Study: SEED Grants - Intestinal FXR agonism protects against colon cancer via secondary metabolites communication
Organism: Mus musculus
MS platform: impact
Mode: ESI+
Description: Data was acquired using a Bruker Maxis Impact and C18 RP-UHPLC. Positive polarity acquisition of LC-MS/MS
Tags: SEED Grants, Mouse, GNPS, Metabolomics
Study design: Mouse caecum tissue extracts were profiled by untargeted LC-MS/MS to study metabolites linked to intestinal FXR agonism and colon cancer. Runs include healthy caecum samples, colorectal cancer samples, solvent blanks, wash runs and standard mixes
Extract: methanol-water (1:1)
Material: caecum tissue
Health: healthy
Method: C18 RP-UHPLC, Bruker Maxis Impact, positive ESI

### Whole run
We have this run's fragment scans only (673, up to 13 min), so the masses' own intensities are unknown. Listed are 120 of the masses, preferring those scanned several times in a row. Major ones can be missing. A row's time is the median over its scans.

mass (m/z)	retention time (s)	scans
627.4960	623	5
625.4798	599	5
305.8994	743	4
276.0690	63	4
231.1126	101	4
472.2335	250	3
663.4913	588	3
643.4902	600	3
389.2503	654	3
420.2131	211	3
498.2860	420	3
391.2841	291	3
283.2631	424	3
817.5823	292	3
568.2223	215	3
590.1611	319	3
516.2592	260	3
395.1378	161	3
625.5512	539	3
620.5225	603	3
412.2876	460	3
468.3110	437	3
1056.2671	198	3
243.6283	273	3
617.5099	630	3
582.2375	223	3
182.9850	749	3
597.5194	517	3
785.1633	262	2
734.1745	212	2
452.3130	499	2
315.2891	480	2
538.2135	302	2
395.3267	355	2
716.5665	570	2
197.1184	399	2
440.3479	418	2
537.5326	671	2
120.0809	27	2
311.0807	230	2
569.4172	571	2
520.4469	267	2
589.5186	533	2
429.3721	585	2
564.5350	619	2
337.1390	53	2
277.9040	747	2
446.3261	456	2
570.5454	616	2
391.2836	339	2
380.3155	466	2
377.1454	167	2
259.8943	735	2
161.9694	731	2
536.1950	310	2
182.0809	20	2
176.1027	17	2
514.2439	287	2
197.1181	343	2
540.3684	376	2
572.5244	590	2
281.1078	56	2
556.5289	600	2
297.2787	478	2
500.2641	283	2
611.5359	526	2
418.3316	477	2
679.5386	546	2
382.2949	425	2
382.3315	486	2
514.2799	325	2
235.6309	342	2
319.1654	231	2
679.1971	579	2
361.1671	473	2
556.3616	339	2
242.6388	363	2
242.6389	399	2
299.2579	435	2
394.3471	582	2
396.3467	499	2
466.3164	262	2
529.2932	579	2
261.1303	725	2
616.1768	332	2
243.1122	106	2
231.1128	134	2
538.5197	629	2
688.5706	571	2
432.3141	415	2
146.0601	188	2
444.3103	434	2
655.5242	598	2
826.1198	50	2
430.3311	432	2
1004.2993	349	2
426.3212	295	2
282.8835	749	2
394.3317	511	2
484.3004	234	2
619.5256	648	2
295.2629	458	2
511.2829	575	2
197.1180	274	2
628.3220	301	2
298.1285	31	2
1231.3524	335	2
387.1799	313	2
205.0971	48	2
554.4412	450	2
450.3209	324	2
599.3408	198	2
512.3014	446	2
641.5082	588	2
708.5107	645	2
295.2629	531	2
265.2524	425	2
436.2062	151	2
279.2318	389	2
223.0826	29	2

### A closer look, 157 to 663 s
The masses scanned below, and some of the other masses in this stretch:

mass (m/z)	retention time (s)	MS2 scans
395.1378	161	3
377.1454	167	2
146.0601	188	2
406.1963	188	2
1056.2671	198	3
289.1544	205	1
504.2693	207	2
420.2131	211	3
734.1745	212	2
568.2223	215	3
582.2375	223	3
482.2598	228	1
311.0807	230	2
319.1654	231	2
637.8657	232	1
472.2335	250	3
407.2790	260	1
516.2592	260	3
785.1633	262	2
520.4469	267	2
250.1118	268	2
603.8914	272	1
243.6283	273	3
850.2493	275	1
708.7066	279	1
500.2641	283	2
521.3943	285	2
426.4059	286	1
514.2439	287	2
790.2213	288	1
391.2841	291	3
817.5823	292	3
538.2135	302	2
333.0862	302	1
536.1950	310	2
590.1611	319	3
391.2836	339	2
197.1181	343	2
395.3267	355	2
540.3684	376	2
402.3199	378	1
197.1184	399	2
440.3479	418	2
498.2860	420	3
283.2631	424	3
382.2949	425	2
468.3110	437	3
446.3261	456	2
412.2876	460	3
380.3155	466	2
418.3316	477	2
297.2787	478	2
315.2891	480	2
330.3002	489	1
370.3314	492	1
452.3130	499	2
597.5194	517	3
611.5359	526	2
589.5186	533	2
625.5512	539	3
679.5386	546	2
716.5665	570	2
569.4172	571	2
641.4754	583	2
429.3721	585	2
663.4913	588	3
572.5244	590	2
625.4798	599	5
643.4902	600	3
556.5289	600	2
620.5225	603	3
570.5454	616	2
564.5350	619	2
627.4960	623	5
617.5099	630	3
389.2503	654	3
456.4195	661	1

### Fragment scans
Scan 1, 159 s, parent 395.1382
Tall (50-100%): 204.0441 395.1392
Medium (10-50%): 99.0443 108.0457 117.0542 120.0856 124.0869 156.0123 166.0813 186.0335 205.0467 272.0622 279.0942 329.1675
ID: Ion C17H23N4O5S+, likely [M+H]+ of C17H22N4O5S; structure open. Confidence 0.88. Likely class: Benzene and substituted derivatives. A better scan would help confirm this.
Ranked candidates for C17H22N4O5S [M+H]+: Cc1cc(C)nc(NS(=O)(=O)c2ccc(NC3CC(O)C(CO)O3)cc2)n1 (in silico) (0.14) | other (0.86)
Peaks: m/z 99.0443 C5H7O2+ | m/z 117.0542 C5H9O3+ | m/z 124.0869 C6H10N3+ | m/z 156.0123 C6H6NO2S+ | m/z 272.0622 C14H12N2O2S+• | m/z 395.1392 precursor

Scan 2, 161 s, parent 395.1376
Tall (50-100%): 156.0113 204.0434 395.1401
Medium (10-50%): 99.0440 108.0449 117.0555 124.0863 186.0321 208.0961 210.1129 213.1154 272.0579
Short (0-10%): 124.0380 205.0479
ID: Ion C17H23N4O5S+, likely [M+H]+ of C17H22N4O5S; structure open. Confidence 0.94. Likely class: Benzene and substituted derivatives.
Ranked candidates for C17H22N4O5S [M+H]+: Cc1cc(C)nc(NS(=O)(=O)c2ccc(NC3CC(O)C(CO)O3)cc2)n1 (in silico) (0.17) | other (0.83)
Peaks: m/z 99.0440 C5H7O2+ | m/z 108.0449 C6H6NO+ | m/z 117.0555 C5H9O3+ | m/z 124.0863 C6H10N3+ | m/z 156.0113 C6H6NO2S+ | m/z 186.0321 C6H8N3O2S+ | m/z 208.0961 C11H14NO3+ | m/z 210.1129 C11H16NO3+ | m/z 213.1154 C14H15NO+• | m/z 272.0579 C11H14NO5S+ | m/z 395.1401 precursor

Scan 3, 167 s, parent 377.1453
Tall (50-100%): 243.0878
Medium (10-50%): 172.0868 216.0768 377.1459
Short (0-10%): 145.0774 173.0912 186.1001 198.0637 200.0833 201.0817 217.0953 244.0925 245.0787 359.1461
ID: [M+H]+ of C17H20N4O6. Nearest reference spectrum Riboflavin, Cc1cc2nc3c(=O)[nH]c(=O)nc-3n(CC(O)C(O)C(O)CO)c2cc1C; the fit is partial, so an isomer is as likely.
Peaks: m/z 172.0868 C10H10N3+ | m/z 216.0768 C11H10N3O2+ | m/z 243.0878 C12H11N4O2+ | m/z 377.1459 precursor

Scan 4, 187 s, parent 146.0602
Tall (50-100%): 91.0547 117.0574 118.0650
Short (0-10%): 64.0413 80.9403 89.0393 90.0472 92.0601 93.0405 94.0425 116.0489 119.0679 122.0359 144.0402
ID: Composition C9H8NO+; not identified further. Confidence 1.00.
Peaks: m/z 89.0393 C7H5+ (C2H3NO lost) | m/z 91.0547 C7H7+ (C2HNO lost) | m/z 117.0574 C8H7N+• | m/z 118.0650 C8H8N+ (CO lost)

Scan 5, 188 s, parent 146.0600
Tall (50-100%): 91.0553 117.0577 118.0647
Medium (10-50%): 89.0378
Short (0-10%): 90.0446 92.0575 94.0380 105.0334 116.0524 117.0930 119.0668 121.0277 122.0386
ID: Composition C9H8NO+; not identified further. Confidence 0.98. Likely class: Indoles and derivatives. A better scan would help confirm this.
Peaks: m/z 89.0378 C7H5+ (C2H3NO lost) | m/z 117.0577 C8H7N+• | m/z 118.0647 C8H8N+ (CO lost)

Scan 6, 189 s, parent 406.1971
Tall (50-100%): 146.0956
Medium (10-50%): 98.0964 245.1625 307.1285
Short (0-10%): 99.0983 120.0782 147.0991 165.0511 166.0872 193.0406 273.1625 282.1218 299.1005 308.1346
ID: Best ion formula, uncertain: C20H28N3O6+. Confidence 0.62.
Peaks: m/z 98.0964 C6H12N+ | m/z 146.0956 C10H12N+ | m/z 166.0872 C9H12NO2+ | m/z 307.1285 C15H19N2O5+ (C5H9NO lost)

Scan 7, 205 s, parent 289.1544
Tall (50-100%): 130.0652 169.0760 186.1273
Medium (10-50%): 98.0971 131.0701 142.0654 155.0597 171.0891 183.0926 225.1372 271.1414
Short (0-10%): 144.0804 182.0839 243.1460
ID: Ion C16H21N2O3+, likely [M+H]+ of C16H20N2O3; structure open. Confidence 0.94. Likely class: Carboxylic acids and derivatives.
Peaks: m/z 98.0971 C6H12N+ | m/z 130.0652 C9H8N+ | m/z 142.0654 C10H8N+ | m/z 144.0804 C10H10N+ | m/z 155.0597 C10H7N2+ | m/z 169.0760 C11H9N2+ | m/z 186.1273 C13H16N+

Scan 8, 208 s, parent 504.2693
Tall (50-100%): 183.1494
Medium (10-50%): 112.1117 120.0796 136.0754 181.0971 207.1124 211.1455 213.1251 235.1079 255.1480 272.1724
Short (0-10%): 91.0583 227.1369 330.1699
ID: Small ions: 136.0754 C8H10NO+, 112.1117 C7H14N+. Commonly read as 136.0754 (tyrosine immonium), though other structures fit. No confident formula. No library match.

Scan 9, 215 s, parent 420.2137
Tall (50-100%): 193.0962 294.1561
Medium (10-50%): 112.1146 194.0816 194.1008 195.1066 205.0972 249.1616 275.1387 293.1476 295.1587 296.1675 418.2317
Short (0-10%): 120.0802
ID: Small ions: 120.0802 C8H10N+. No confident formula. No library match.

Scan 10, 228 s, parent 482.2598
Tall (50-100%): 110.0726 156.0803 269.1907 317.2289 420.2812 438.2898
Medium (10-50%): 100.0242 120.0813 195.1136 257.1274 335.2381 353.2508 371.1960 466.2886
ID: Small ions: 156.0803 C11H10N+, 120.0813 C8H10N+. Commonly read as 120.0813 (phenylalanine immonium), though other structures fit. Formula candidates: C25H41ClN3O2S+, score 0.12. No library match.

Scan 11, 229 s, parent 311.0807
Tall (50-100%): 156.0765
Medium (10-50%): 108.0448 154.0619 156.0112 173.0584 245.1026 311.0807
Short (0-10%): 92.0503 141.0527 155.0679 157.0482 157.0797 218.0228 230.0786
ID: [M+H]+ of C12H14N4O4S, probably Sulfadimethoxine, COc1cc(NS(=O)(=O)c2ccc(N)cc2)nc(OC)n1. Confidence 0.79. Likely class: Benzene and substituted derivatives.
Ranked candidates for C12H14N4O4S [M+H]+: Sulfadimethoxine, COc1cc(NS(=O)(=O)c2ccc(N)cc2)nc(OC)n1 (0.79) | sulphamoprine, COc1cc(OC)nc(NS(=O)(=O)c2ccc(N)cc2)n1 (0.09) | Sulfadoxine, COc1ncnc(NS(=O)(=O)c2ccc(N)cc2)c1OC (0.05) | other (0.07)
Peaks: m/z 92.0503 C6H6N+ (piece *c1ccc(N)cc1) | m/z 108.0448 C6H6NO+ | m/z 154.0619 C6H8N3O2+ (piece *Nc1cc(OC)nc(OC)n1) | m/z 156.0112 C6H6NO2S+ (piece *S(=O)(=O)c1ccc(N)cc1) | m/z 156.0765 C6H10N3O2+ (piece *Nc1cc(OC)nc(OC)n1) | m/z 173.0584 C9H7N3O+• | m/z 218.0228 C6H8N3O4S+ (piece *S(=O)(=O)Nc1cc(OC)nc(OC)n1) | m/z 245.1026 C12H13N4O2+ (H2O2S lost) | m/z 311.0807 precursor

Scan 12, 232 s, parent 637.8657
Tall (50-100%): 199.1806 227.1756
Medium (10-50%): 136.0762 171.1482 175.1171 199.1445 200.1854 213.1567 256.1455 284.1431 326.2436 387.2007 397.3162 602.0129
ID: Small ions: 136.0762 C8H10NO+. No confident formula. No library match.

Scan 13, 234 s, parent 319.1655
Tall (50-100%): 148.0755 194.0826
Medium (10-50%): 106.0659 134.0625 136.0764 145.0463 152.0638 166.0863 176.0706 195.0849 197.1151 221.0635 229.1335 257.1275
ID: Best ion formula, uncertain: C17H23N2O4+. Confidence 0.54.
Peaks: m/z 106.0659 C7H8N+ | m/z 136.0764 C8H10NO+ | m/z 148.0755 C9H10NO+ | m/z 166.0863 C9H12NO2+ | m/z 176.0706 C10H10NO2+ | m/z 229.1335 C14H17N2O+ (C3H6O3 lost) | m/z 257.1275 C15H17N2O2+ (C2H6O2 lost)

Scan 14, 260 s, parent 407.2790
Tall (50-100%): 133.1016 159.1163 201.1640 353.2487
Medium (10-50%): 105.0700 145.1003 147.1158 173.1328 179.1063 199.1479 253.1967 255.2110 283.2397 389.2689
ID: Ion C24H39O5+, likely [M+H]+ of C24H38O5; structure open. Confidence 0.87. Likely class: Steroids and steroid derivatives.
Peaks: m/z 105.0700 C8H9+ | m/z 133.1016 C10H13+ | m/z 145.1003 C11H13+ | m/z 159.1163 C12H15+ | m/z 173.1328 C13H17+ | m/z 179.1063 C11H15O2+ | m/z 199.1479 C15H19+ | m/z 201.1640 C15H21+ | m/z 255.2110 C19H27+ | m/z 353.2487 C24H33O2+ (3 H2O lost) | m/z 389.2689 C24H37O4+ (H2O lost)

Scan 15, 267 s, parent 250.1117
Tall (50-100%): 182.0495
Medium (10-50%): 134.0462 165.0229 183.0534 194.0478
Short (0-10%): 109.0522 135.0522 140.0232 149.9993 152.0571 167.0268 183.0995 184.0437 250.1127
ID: Ion C11H16N5S+, likely [M+H]+ of C11H15N5S; structure open. Confidence 0.97. Likely class: Imidazopyrimidines.
Ranked candidates for C11H15N5S [M+H]+: N-(3-methylbut-2-enyl)-2-methylsulfanyl-7H-purin-6-amine, CSc1nc(NCC=C(C)C)c2[nH]cnc2n1 (0.34) | other (0.66)
Peaks: m/z 134.0462 C5H4N5+ | m/z 165.0229 C6H5N4S+ (C5H11N lost) | m/z 182.0495 C6H8N5S+ (C5H8 lost) | m/z 250.1127 precursor

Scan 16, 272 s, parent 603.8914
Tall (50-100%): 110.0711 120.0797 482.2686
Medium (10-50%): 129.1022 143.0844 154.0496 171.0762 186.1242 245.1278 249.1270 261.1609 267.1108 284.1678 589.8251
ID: Small ions: 171.0762 C7H11N2O3+, 154.0496 C7H8NO3+, 129.1022 C6H13N2O+, 110.0711 C5H8N3+. Commonly read as 110.0711 (histidine immonium), though other structures fit. No confident formula. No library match.

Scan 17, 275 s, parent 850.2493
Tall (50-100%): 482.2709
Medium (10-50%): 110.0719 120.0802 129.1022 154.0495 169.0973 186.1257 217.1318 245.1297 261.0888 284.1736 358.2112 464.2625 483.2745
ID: Small ions: 169.0973 C8H13N2O2+, 154.0495 C7H8NO3+, 129.1022 C6H13N2O+, 120.0802 C8H10N+. Commonly read as 120.0802 (phenylalanine immonium), though other structures fit. No confident formula. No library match.

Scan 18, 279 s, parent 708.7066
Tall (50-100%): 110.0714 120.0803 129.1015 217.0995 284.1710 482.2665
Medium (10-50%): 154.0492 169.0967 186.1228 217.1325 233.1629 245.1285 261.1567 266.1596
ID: Small ions: 120.0803 C8H10N+, 110.0714 C5H8N3+. Commonly read as 120.0803 (phenylalanine immonium), 110.0714 (histidine immonium), though other structures fit. No confident formula. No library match.

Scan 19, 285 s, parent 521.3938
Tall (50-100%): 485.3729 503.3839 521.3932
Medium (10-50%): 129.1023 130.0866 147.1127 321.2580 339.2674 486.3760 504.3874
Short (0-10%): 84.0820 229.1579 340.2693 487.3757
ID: Level 2: Lys-DCA | C30H52N2O5 | [M+H]+ | CC(CCC(=O)NC(CCCCN)C(=O)O)C1CCC2C3CCC4CC(O)CCC4(C)C3CC(O)C12C Could also be Lys-CDCA (CC(CCC(=O)NC(CCCCN)C(=O)O)C1CCC2C3C(O)CC4CC(O)CCC4(C)C3CCC12C).
Peaks: m/z 129.1023 C6H13N2O+ | m/z 130.0866 C6H12NO2+ | m/z 147.1127 C6H15N2O2+ | m/z 229.1579 C16H21O+ | m/z 485.3729 C30H49N2O3+ (2 H2O lost) | m/z 503.3839 C30H51N2O4+ (H2O lost) | m/z 521.3932 precursor

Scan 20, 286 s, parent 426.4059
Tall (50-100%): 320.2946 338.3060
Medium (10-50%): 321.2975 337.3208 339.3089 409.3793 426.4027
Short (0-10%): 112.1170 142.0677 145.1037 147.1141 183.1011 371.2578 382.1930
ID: Ion C25H52N3O2+, likely [M+H]+ of C25H51N3O2; structure open. Some main peaks are unassigned, so the spectrum may be mixed.

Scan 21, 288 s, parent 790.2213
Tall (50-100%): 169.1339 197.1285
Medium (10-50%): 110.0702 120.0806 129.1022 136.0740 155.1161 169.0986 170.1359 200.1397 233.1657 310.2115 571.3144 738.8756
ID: Small ions: 169.1339 C9H17N2O+, 129.1022 C6H13N2O+, 120.0806 C8H10N+. Commonly read as 120.0806 (phenylalanine immonium), though other structures fit. No confident formula. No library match.

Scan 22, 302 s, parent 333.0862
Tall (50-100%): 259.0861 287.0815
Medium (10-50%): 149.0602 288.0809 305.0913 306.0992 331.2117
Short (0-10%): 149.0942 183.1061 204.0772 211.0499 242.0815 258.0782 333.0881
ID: Best ion formula, uncertain: C19H13N2O4+. Confidence 0.51.
Ranked candidates for C19H12N2O4 [M+H]+: O=C(O)C1=C2C(O)=Nc3cccc(c32)C2(C1)C(O)=Nc1ccccc12 (0.18) | O=C(O)c1c2[nH]c3ccc(O)cc3c2cc2[nH]c3ccc(O)cc3c12 (0.04) | other (0.78)
Peaks: m/z 211.0499 C12H7N2O2+ | m/z 259.0861 C17H11N2O+ (C2H2O3 lost) | m/z 287.0815 C18H11N2O2+ (CH2O2 lost) | m/z 305.0913 C18H13N2O3+ (CO lost) | m/z 333.0881 precursor

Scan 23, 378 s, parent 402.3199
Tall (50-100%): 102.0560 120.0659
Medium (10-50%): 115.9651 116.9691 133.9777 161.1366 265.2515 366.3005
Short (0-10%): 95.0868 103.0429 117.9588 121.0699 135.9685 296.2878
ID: Best ion formula, uncertain: C22H44NO5+. Confidence 0.80. Likely class: Carboxylic acids and derivatives.
Peaks: m/z 120.0659 C4H10NO3+ | m/z 265.2515 C18H33O+ | m/z 366.3005 C22H40NO3+ (2 H2O lost)

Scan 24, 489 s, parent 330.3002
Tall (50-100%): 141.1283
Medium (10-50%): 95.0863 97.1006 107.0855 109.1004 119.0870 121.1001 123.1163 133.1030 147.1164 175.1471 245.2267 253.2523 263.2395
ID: Ion C19H40NO3+, likely [M+NH4]+ of C19H36O3; structure open. Confidence 0.90. Likely class: Fatty Acyls.
Peaks: m/z 95.0863 C7H11+ | m/z 97.1006 C7H13+ | m/z 107.0855 C8H11+ | m/z 109.1004 C8H13+ | m/z 123.1163 C9H15+ | m/z 141.1283 C9H17O+ | m/z 147.1164 C11H15+ | m/z 245.2267 C18H29+ | m/z 253.2523 C17H33O+ (C2H7NO2 lost)

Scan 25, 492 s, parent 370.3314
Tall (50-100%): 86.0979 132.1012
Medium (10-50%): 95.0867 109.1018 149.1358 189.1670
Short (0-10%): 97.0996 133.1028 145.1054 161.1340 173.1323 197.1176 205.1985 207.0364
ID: Composition C22H44NO3+; not identified further.

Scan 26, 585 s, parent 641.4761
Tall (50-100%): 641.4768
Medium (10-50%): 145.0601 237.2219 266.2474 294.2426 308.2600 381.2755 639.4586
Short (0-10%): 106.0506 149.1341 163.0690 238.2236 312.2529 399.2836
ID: No confident formula. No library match.

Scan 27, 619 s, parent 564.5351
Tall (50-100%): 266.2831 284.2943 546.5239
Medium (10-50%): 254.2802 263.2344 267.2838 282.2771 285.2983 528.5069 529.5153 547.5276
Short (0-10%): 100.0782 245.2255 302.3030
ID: Precursor loses H2O to 546.5239. Formula candidates: C36H70NO3+, score 0.91. If right, neutral C36H69NO3, [M+H]+. If C36H70NO3+: fragment formulas: 546.5239 C36H68NO2+, 284.2943 C18H38NO+, 266.2831 C18H36N+, 245.2255 C18H29+. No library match.

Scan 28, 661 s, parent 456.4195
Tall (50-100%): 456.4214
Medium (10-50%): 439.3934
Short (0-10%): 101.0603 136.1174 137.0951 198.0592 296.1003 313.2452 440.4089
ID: Best ion formula, uncertain: C31H54NO+.

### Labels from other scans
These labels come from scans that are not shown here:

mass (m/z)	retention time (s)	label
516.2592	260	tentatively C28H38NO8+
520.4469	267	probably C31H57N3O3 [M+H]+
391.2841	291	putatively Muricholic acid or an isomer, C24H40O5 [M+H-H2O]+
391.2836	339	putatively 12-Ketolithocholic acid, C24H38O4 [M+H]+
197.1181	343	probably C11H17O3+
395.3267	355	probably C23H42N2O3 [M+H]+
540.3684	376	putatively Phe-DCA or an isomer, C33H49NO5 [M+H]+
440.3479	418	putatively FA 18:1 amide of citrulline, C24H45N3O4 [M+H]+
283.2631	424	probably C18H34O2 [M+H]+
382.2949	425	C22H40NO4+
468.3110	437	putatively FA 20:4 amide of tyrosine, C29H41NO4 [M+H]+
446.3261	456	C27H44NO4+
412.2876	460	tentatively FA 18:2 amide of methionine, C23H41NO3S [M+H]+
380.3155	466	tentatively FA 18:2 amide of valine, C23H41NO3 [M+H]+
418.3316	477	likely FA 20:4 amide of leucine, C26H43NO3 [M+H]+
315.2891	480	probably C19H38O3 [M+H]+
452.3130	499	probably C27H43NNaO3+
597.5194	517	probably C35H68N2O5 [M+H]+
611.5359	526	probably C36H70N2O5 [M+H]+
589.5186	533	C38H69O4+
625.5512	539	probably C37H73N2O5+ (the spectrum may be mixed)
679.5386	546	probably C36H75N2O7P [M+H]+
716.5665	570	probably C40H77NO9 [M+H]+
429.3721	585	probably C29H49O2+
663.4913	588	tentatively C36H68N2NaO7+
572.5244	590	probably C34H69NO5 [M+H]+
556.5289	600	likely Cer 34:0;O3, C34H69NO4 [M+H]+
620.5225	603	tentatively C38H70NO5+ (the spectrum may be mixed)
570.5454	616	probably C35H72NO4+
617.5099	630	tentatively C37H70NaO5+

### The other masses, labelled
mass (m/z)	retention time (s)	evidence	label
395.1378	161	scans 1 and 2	probably C17H22N4O5S [M+H]+
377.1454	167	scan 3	tentatively Riboflavin or an isomer, C17H20N4O6 [M+H]+
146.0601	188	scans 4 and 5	C9H8NO+
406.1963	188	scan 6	tentatively C20H28N3O6+
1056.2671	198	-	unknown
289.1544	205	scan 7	probably C16H20N2O3 [M+H]+
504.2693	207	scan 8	unknown
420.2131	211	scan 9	unknown
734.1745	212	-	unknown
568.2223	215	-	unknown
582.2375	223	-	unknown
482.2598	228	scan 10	unknown
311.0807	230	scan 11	likely Sulfadimethoxine, C12H14N4O4S [M+H]+, often an added standard
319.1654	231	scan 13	tentatively C17H23N2O4+
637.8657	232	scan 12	unknown
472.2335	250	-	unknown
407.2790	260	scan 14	probably C24H38O5 [M+H]+
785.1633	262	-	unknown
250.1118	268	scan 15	probably C11H15N5S [M+H]+
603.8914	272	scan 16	unknown
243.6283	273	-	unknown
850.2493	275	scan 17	unknown
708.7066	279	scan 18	unknown
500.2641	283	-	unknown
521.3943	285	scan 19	putatively Lys-DCA or an isomer, C30H52N2O5 [M+H]+
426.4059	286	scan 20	probably C25H51N3O2 [M+H]+ (the spectrum may be mixed)
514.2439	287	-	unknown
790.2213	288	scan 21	unknown
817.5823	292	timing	probably [2M+H]+ of the molecule that gives 391.2841 (putatively Muricholic acid or an isomer)
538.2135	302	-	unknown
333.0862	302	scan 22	tentatively C19H13N2O4+
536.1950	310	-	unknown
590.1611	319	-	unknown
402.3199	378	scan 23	tentatively C22H44NO5+
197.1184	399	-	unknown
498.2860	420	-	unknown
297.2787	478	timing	probably [M+H-H2O]+ of the molecule that gives 315.2891 (C19H38O3)
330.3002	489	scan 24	probably C19H36O3 [M+NH4]+
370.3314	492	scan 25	probably C22H44NO3+
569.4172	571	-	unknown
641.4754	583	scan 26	unknown
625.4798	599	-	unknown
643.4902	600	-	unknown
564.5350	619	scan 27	unknown
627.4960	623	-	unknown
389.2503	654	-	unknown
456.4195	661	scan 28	tentatively C31H54NO+

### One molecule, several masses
- At 291 s, 2 masses probably come from one molecule, putatively Muricholic acid or an isomer (C24H40O5): 391.2841 [M+H-H2O]+ and 817.5823 [2M+H]+.
- At 480 s, 2 masses probably come from one molecule, C19H38O3: 315.2891 [M+H]+ and 297.2787 [M+H-H2O]+.